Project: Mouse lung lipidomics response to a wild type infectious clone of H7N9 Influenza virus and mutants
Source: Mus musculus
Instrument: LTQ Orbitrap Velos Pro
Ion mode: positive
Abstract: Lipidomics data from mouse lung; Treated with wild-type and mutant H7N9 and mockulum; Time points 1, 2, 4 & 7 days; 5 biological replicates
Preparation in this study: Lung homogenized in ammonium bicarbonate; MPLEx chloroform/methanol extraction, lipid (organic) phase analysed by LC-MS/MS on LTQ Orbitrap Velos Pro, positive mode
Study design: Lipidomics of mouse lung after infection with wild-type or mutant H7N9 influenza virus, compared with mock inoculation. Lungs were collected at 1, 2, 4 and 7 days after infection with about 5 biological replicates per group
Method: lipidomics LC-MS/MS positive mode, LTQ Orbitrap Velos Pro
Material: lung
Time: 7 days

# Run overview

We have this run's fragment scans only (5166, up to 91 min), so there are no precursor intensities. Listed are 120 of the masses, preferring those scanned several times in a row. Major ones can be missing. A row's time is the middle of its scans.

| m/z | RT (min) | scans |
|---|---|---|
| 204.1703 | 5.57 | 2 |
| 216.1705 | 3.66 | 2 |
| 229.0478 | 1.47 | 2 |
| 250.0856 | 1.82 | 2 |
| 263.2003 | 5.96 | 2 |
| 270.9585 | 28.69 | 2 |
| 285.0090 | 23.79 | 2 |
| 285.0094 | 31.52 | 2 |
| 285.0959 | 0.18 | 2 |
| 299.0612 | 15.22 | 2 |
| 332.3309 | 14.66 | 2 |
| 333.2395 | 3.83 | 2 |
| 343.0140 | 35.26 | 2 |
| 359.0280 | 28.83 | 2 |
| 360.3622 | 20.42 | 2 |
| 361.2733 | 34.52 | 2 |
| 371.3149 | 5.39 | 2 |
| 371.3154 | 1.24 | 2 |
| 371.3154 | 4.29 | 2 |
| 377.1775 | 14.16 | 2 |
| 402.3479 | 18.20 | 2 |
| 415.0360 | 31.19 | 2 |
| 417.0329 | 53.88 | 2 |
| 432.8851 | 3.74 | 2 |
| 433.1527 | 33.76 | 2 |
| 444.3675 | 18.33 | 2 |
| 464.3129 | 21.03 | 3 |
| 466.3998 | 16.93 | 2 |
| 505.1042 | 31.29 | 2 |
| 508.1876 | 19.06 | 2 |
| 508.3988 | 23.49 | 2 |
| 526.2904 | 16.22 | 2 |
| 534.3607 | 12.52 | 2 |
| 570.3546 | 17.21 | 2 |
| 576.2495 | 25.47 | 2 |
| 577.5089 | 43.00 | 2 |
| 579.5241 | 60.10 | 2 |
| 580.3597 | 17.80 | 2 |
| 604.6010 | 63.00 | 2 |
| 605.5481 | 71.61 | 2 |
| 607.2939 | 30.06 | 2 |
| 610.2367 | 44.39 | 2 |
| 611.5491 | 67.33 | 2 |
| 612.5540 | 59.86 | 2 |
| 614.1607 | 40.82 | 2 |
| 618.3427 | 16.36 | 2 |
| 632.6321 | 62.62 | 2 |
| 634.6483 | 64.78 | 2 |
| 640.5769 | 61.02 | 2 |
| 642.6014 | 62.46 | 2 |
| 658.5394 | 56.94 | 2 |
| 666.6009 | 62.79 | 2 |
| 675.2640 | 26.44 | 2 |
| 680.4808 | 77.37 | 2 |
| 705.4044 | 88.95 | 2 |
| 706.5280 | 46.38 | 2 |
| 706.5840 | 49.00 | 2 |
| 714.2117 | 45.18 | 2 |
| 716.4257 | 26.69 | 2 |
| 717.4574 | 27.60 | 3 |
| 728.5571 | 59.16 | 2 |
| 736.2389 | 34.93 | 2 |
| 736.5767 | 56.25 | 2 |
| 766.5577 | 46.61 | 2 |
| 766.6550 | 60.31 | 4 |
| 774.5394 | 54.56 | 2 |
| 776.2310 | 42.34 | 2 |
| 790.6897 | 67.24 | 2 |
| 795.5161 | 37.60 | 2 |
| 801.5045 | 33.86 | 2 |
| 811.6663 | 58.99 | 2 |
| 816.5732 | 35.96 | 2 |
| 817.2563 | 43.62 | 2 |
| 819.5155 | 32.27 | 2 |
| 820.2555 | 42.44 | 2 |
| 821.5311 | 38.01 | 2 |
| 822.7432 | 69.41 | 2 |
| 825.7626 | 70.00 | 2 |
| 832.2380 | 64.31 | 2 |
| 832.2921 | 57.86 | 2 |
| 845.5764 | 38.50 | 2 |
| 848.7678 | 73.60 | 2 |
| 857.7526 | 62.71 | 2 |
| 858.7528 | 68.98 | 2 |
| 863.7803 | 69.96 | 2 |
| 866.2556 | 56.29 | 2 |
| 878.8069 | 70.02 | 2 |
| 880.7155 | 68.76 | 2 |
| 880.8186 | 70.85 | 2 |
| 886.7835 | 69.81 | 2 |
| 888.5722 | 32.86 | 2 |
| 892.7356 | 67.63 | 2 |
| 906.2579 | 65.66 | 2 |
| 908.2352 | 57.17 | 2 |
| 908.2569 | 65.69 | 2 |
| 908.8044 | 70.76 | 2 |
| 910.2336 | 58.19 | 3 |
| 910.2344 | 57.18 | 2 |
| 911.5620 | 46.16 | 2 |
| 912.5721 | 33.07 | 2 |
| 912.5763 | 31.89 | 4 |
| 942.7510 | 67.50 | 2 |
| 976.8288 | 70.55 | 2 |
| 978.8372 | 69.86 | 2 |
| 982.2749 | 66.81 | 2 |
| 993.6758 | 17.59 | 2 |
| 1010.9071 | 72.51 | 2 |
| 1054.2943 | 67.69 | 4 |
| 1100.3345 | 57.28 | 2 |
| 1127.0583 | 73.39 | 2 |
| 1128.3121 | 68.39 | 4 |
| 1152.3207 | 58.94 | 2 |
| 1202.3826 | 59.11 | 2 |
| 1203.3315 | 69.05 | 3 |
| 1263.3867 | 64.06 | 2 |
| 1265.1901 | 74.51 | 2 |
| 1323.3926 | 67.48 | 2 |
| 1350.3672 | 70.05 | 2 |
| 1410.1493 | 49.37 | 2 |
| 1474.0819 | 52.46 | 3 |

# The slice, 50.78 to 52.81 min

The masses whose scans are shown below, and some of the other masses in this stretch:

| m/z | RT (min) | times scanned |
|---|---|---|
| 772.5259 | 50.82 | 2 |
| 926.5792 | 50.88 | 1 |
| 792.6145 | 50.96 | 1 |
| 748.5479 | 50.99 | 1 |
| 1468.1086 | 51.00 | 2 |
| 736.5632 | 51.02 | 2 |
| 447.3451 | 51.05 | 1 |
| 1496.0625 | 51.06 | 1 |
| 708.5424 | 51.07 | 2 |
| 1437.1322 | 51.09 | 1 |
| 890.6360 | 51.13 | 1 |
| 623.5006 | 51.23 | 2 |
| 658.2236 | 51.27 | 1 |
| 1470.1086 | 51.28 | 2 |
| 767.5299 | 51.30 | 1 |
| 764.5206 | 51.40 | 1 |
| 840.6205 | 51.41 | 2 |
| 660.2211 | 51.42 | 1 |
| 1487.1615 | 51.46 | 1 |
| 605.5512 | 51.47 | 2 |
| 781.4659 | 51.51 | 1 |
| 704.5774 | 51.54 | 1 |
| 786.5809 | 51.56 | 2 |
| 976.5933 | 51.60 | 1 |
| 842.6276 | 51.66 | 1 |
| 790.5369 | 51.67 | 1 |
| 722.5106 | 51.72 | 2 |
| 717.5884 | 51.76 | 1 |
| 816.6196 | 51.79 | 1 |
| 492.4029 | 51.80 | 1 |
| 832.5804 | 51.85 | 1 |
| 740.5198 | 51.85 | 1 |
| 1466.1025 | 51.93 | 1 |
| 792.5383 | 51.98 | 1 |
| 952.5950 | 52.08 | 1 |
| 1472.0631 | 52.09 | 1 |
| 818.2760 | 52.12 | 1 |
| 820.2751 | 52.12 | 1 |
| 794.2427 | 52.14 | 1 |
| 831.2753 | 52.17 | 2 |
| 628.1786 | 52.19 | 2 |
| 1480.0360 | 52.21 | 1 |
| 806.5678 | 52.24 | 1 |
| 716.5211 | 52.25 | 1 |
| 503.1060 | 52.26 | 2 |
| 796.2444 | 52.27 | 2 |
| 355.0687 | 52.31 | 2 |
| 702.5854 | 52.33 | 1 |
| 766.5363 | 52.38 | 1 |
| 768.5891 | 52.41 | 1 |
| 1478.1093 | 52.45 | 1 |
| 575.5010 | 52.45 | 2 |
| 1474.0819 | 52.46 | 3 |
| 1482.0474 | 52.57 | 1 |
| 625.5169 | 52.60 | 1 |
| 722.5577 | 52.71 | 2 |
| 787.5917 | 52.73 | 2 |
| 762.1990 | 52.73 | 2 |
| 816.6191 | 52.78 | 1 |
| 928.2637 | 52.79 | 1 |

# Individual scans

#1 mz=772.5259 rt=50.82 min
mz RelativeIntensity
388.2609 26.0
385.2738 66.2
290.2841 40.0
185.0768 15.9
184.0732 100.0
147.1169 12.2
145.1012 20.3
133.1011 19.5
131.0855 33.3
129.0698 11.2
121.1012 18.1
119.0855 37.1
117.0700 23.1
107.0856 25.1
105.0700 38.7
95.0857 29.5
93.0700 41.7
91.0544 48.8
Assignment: Ion formula C45H75NO7P+; adduct and structure open. (p = 0.99). Likely class: Glycerophospholipids.
Fragment ions:
  m/z 91.0544 C7H7+
  m/z 93.0700 C7H9+
  m/z 95.0857 C7H11+
  m/z 105.0700 C8H9+
  m/z 107.0856 C8H11+
  m/z 117.0700 C9H9+
  m/z 119.0855 C9H11+
  m/z 121.1012 C9H13+
  m/z 129.0698 C10H9+
  m/z 131.0855 C10H11+
  m/z 133.1011 C10H13+
  m/z 145.1012 C11H13+
  m/z 147.1169 C11H15+
  m/z 184.0732 C5H15NO4P+
  m/z 290.2841 C20H36N+
  m/z 385.2738 C25H37O3+
  m/z 388.2609 C20H39NO4P+

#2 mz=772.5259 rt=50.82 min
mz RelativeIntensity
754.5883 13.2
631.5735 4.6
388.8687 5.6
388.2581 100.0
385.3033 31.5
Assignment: Ion formula C45H75NO7P+; adduct and structure open. A better scan would help confirm this.

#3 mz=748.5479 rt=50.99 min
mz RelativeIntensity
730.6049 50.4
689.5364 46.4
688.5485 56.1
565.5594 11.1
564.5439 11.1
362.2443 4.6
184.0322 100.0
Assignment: Ion formula probably C40H79NO9P+. A better scan would help confirm this.

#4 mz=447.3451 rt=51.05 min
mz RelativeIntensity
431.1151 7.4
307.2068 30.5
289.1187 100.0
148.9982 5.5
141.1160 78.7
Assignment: Ion formula probably C28H47O4+. A better scan would help confirm this. Some main peaks are unassigned, so the spectrum may be mixed.

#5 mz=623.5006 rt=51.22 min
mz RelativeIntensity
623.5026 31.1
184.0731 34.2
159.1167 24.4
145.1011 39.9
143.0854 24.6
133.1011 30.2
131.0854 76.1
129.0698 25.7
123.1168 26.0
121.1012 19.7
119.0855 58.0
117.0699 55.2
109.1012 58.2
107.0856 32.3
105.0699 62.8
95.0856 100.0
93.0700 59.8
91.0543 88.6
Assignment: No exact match. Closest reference: DG 36:6 ([M+H-H2O]+ 595.4721), shifted by +28.0313 (+C2H4). (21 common, 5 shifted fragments) Ion formula C41H67O4+. The scaffold is a hypothesis.
Fragment ions:
  m/z 91.0543 C7H7+
  m/z 93.0700 C7H9+
  m/z 95.0856 C7H11+
  m/z 105.0699 C8H9+
  m/z 107.0856 C8H11+
  m/z 109.1012 C8H13+
  m/z 117.0699 C9H9+
  m/z 119.0855 C9H11+
  m/z 121.1012 C9H13+
  m/z 123.1168 C9H15+
  m/z 131.0854 C10H11+
  m/z 133.1011 C10H13+
  m/z 143.0854 C11H11+
  m/z 145.1011 C11H13+
  m/z 159.1167 C12H15+
  m/z 623.5026 C41H67O4+ precursor

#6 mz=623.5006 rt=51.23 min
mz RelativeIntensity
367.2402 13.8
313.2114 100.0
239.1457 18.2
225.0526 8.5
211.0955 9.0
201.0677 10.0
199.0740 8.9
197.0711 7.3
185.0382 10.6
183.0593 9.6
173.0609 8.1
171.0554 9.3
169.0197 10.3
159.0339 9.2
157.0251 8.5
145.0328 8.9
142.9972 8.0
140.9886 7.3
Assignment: Ion formula C41H67O4+; adduct and structure open. A better scan would help confirm this. Some main peaks are unassigned, so the spectrum may be mixed.

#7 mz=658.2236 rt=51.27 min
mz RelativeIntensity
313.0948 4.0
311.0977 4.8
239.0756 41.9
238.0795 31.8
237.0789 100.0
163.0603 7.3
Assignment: Ranked ion formulas (unconfirmed): C31H36N3O13+, score 0.10.

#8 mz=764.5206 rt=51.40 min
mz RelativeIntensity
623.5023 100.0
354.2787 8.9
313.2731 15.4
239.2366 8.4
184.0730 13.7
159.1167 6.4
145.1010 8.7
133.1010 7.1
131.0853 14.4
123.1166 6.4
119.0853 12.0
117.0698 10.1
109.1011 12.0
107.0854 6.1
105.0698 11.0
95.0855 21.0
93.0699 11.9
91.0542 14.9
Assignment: Ion formula C43H75NO8P+; adduct and structure open. (p = 1.00).
Fragment ions:
  m/z 91.0542 C7H7+
  m/z 93.0699 C7H9+
  m/z 95.0855 C7H11+
  m/z 105.0698 C8H9+
  m/z 107.0854 C8H11+
  m/z 109.1011 C8H13+
  m/z 117.0698 C9H9+
  m/z 119.0853 C9H11+
  m/z 123.1166 C9H15+
  m/z 131.0853 C10H11+
  m/z 133.1010 C10H13+
  m/z 145.1010 C11H13+
  m/z 159.1167 C12H15+
  m/z 184.0730 C5H15NO4P+
  m/z 239.2366 C16H31O+
  m/z 313.2731 C19H37O3+
  m/z 354.2787 C24H36NO+
  m/z 623.5023 C41H67O4+

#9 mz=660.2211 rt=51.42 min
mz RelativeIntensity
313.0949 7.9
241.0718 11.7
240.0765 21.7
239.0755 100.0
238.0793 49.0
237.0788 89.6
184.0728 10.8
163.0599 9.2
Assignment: Ranked ion formulas (unconfirmed): C31H38N3O11S+, score 0.11.

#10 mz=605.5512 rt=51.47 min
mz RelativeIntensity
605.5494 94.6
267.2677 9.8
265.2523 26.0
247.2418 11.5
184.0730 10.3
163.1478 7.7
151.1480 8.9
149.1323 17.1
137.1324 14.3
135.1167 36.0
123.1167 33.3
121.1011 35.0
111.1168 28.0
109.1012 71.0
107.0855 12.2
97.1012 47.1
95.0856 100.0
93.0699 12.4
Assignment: Ion formula C39H73O4+; adduct and structure open. (p = 1.00).
Fragment ions:
  m/z 93.0699 C7H9+
  m/z 95.0856 C7H11+
  m/z 97.1012 C7H13+
  m/z 107.0855 C8H11+
  m/z 109.1012 C8H13+
  m/z 111.1168 C8H15+
  m/z 121.1011 C9H13+
  m/z 123.1167 C9H15+
  m/z 135.1167 C10H15+
  m/z 137.1324 C10H17+
  m/z 149.1323 C11H17+
  m/z 151.1480 C11H19+
  m/z 163.1478 C12H19+
  m/z 247.2418 C18H31+
  m/z 265.2523 C18H33O+
  m/z 267.2677 C18H35O+
  m/z 605.5494 C39H73O4+ precursor

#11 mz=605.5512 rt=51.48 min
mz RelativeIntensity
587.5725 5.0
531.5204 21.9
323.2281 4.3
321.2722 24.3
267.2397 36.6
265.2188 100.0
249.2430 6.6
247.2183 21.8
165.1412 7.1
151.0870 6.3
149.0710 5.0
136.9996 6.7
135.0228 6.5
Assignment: Ion formula C39H73O4+; adduct and structure open. A better scan would help confirm this.

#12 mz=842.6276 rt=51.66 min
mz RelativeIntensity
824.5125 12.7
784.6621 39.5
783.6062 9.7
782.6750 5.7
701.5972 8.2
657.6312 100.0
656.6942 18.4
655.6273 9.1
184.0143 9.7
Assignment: A weak lead: PS 41:1, C47H90NO10P, [M+H-H2O]+. A better scan would help confirm this. (p = 0.58).
Fragment ions:
  m/z 657.6312 C41H86O3P+
  m/z 701.5972 C45H82O3P+

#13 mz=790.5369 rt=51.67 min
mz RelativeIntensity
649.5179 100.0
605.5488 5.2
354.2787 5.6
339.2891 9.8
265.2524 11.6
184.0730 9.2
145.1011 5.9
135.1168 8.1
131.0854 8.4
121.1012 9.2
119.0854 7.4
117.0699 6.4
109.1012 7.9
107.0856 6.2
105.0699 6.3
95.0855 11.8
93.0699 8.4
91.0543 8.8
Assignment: Ion formula C45H77NO8P+; adduct and structure open. (p = 1.00). Likely class: Glycerophospholipids.
Fragment ions:
  m/z 91.0543 C7H7+
  m/z 93.0699 C7H9+
  m/z 95.0855 C7H11+
  m/z 105.0699 C8H9+
  m/z 107.0856 C8H11+
  m/z 109.1012 C8H13+
  m/z 117.0699 C9H9+
  m/z 119.0854 C9H11+
  m/z 121.1012 C9H13+
  m/z 131.0854 C10H11+
  m/z 135.1168 C10H15+
  m/z 145.1011 C11H13+
  m/z 184.0730 C5H15NO4P+
  m/z 265.2524 C18H33O+
  m/z 339.2891 C21H39O3+
  m/z 354.2787 C24H36NO+
  m/z 605.5488 C39H73O4+
  m/z 649.5179 C43H69O4+

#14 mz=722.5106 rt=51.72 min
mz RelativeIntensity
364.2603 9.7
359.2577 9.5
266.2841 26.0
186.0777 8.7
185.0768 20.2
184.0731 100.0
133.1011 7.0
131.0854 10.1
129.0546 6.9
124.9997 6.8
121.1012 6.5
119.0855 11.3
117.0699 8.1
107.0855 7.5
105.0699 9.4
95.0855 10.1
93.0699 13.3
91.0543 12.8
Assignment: Ion formula C41H73NO7P+; adduct and structure open. (p = 0.98). Likely class: Glycerophospholipids.
Fragment ions:
  m/z 91.0543 C7H7+
  m/z 93.0699 C7H9+
  m/z 95.0855 C7H11+
  m/z 105.0699 C8H9+
  m/z 107.0855 C8H11+
  m/z 117.0699 C9H9+
  m/z 119.0855 C9H11+
  m/z 121.1012 C9H13+
  m/z 124.9997 C2H6O4P+
  m/z 129.0546 C6H9O3+
  m/z 131.0854 C10H11+
  m/z 133.1011 C10H13+
  m/z 184.0731 C5H15NO4P+
  m/z 266.2841 C18H36N+
  m/z 359.2577 C23H35O3+
  m/z 364.2603 C18H39NO4P+

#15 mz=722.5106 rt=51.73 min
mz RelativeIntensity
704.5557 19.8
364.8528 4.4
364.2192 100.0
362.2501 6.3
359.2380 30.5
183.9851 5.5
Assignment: Ion formula C41H73NO7P+; adduct and structure open. (p = 0.96). Likely class: Glycerophospholipids. A better scan would help confirm this.
Fragment ions:
  m/z 359.2380 C26H31O+

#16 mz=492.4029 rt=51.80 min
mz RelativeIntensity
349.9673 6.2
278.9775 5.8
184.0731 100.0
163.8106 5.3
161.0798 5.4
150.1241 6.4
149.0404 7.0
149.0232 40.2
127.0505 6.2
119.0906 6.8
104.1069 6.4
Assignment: By mass alone: 150.1241 C5H16N3O2+, 127.0505 C5H7N2O2+, 104.1069 C5H14NO+.

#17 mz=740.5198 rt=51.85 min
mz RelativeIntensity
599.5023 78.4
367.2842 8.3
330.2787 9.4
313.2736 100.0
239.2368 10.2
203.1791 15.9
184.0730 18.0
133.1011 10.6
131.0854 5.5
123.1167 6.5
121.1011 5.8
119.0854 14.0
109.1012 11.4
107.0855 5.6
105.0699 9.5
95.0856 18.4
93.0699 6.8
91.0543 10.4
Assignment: Ion formula C41H75NO8P+; adduct and structure open. (p = 1.00). Likely class: Glycerophospholipids.
Fragment ions:
  m/z 91.0543 C7H7+
  m/z 93.0699 C7H9+
  m/z 95.0856 C7H11+
  m/z 105.0699 C8H9+
  m/z 107.0855 C8H11+
  m/z 109.1012 C8H13+
  m/z 119.0854 C9H11+
  m/z 121.1011 C9H13+
  m/z 123.1167 C9H15+
  m/z 131.0854 C10H11+
  m/z 133.1011 C10H13+
  m/z 184.0730 C5H15NO4P+
  m/z 203.1791 C15H23+
  m/z 239.2368 C16H31O+
  m/z 313.2736 C19H37O3+
  m/z 330.2787 C22H36NO+
  m/z 367.2842 C22H39O4+
  m/z 599.5023 C39H67O4+

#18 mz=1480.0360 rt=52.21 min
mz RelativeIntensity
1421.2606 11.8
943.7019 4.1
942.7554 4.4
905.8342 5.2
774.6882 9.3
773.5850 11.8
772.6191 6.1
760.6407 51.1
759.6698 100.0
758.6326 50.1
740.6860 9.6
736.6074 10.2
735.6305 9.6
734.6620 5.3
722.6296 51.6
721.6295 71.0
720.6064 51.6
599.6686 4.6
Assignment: Ion formula probably C82H149N2O16P2+. This ion alone may not settle the call. Some main peaks are unassigned, so the spectrum may be mixed.

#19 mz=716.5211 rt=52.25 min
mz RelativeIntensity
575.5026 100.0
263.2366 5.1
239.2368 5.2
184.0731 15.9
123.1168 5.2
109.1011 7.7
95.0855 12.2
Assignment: Ion formula C39H75NO8P+; adduct and structure open. (p = 1.00).
Fragment ions:
  m/z 95.0855 C7H11+
  m/z 109.1011 C8H13+
  m/z 123.1168 C9H15+
  m/z 184.0731 C5H15NO4P+
  m/z 239.2368 C16H31O+
  m/z 263.2366 C18H31O+
  m/z 575.5026 C37H67O4+

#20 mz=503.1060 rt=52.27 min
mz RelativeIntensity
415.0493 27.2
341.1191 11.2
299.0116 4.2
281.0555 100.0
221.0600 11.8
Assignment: Likely siloxane background ion. A better scan would help confirm this. (p = 0.93)

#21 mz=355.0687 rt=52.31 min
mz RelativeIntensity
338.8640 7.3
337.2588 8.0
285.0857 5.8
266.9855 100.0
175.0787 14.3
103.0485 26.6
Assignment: Likely siloxane background ion. A better scan would help confirm this. (p = 0.93)

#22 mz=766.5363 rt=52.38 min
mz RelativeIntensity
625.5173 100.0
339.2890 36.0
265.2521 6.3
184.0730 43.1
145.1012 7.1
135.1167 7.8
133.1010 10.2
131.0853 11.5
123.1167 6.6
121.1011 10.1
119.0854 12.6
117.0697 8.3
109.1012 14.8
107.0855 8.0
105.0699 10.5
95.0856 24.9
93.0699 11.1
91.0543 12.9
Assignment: Ion formula C43H77NO8P+; adduct and structure open. (p = 0.99). Likely class: Glycerophospholipids.
Fragment ions:
  m/z 91.0543 C7H7+
  m/z 93.0699 C7H9+
  m/z 95.0856 C7H11+
  m/z 105.0699 C8H9+
  m/z 107.0855 C8H11+
  m/z 109.1012 C8H13+
  m/z 117.0697 C9H9+
  m/z 119.0854 C9H11+
  m/z 121.1011 C9H13+
  m/z 123.1167 C9H15+
  m/z 131.0853 C10H11+
  m/z 133.1010 C10H13+
  m/z 135.1167 C10H15+
  m/z 145.1012 C11H13+
  m/z 184.0730 C5H15NO4P+
  m/z 265.2521 C18H33O+
  m/z 339.2890 C21H39O3+

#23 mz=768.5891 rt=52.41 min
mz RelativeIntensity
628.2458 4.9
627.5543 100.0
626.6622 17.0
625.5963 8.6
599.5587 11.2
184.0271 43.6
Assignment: Ion formula probably C44H83NO7P+.

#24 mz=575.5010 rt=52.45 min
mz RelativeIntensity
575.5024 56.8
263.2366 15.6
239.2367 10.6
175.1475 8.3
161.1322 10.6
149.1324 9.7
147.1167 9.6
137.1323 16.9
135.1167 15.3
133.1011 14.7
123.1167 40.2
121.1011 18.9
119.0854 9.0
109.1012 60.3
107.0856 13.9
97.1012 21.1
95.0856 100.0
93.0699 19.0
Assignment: Ion formula probably C37H67O4+. (p = 0.56).
Fragment ions:
  m/z 93.0699 C7H9+
  m/z 95.0856 C7H11+
  m/z 97.1012 C7H13+
  m/z 107.0856 C8H11+
  m/z 109.1012 C8H13+
  m/z 119.0854 C9H11+
  m/z 121.1011 C9H13+
  m/z 123.1167 C9H15+
  m/z 133.1011 C10H13+
  m/z 135.1167 C10H15+
  m/z 137.1323 C10H17+
  m/z 147.1167 C11H15+
  m/z 149.1324 C11H17+
  m/z 161.1322 C12H17+
  m/z 175.1475 C13H19+
  m/z 239.2367 C16H31O+
  m/z 263.2366 C18H31O+
  m/z 575.5024 C37H67O4+ precursor

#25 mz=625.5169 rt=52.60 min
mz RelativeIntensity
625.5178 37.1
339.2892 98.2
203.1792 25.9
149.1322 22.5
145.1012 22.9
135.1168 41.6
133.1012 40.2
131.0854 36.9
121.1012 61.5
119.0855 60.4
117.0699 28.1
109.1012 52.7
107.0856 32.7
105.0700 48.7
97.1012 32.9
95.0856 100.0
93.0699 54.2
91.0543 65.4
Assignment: Ion C41H69O4+, likely [M+H-H2O]+ of C41H70O5; structure open. (p = 0.98). Likely class: Glycerolipids.
Fragment ions:
  m/z 91.0543 C7H7+
  m/z 93.0699 C7H9+
  m/z 95.0856 C7H11+
  m/z 97.1012 C7H13+
  m/z 105.0700 C8H9+
  m/z 107.0856 C8H11+
  m/z 109.1012 C8H13+
  m/z 117.0699 C9H9+
  m/z 119.0855 C9H11+
  m/z 121.1012 C9H13+
  m/z 131.0854 C10H11+
  m/z 133.1012 C10H13+
  m/z 135.1168 C10H15+
  m/z 145.1012 C11H13+
  m/z 149.1322 C11H17+
  m/z 203.1792 C15H23+
  m/z 339.2892 C21H39O3+
  m/z 625.5178 C41H69O4+ precursor

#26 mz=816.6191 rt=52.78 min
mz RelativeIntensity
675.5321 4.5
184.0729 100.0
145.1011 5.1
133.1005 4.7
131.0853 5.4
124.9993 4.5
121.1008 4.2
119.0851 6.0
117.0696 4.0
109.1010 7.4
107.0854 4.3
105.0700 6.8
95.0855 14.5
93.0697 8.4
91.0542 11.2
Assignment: By mass alone: 145.1011 C11H13+, 131.0853 C10H11+, 119.0851 C9H11+, 109.1010 C8H13+, 105.0700 C8H9+, 95.0855 C7H11+, 93.0697 C7H9+, 91.0542 C7H7+.

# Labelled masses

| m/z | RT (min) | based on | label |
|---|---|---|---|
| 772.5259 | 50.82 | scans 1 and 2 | C45H75NO7P+ |
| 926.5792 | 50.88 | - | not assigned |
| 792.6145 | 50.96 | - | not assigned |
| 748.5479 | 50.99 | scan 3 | tentatively C40H79NO9P+ |
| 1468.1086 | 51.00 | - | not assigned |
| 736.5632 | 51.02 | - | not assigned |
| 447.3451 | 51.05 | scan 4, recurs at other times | tentatively C28H47O4+ (the spectrum may be mixed) (perhaps background, or a peak's tail) |
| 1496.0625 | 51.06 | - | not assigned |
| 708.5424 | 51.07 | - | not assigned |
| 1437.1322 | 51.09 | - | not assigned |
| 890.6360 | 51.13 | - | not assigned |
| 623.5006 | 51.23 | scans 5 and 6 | C41H67O4+ |
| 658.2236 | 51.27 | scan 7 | not assigned |
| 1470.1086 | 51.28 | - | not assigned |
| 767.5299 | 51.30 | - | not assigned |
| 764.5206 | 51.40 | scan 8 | C43H75NO8P+ |
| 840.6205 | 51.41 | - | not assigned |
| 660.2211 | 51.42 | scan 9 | not assigned |
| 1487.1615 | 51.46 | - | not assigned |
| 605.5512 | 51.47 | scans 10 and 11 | C39H73O4+ |
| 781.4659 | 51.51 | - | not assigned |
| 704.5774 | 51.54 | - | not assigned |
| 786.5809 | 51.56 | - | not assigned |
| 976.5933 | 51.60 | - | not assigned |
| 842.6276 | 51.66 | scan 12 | tentatively PS 41:1, C47H90NO10P [M+H-H2O]+ |
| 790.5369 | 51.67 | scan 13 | C45H77NO8P+ |
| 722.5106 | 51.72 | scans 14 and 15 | C41H73NO7P+ |
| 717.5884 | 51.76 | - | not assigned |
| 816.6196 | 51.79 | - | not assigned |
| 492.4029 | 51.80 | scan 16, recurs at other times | not assigned (perhaps background, or a peak's tail) |
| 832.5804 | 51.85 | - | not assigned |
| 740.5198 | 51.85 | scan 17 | C41H75NO8P+ |
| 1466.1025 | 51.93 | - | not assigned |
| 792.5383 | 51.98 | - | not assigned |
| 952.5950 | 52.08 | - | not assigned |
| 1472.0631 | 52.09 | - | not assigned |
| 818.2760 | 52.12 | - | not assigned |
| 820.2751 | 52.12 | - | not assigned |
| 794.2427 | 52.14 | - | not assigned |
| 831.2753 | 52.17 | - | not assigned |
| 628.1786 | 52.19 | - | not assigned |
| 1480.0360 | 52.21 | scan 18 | tentatively C82H149N2O16P2+ (the spectrum may be mixed) |
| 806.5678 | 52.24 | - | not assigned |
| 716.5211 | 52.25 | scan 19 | C39H75NO8P+ |
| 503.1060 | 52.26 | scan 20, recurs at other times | probably a siloxane background ion (perhaps background, or a peak's tail) |
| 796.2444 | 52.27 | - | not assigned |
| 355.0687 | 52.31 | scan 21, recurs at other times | probably a siloxane background ion (perhaps background, or a peak's tail) |
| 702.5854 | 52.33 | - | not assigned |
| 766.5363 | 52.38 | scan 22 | C43H77NO8P+ |
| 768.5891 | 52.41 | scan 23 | tentatively C44H83NO7P+ |
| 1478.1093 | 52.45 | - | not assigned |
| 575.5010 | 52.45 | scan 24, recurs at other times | tentatively C37H67O4+ (perhaps background, or a peak's tail) |
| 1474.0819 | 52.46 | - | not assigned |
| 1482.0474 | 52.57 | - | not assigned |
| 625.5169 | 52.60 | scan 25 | probably C41H70O5 [M+H-H2O]+ |
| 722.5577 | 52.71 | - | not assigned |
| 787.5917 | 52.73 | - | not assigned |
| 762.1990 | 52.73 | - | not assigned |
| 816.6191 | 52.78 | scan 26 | not assigned |
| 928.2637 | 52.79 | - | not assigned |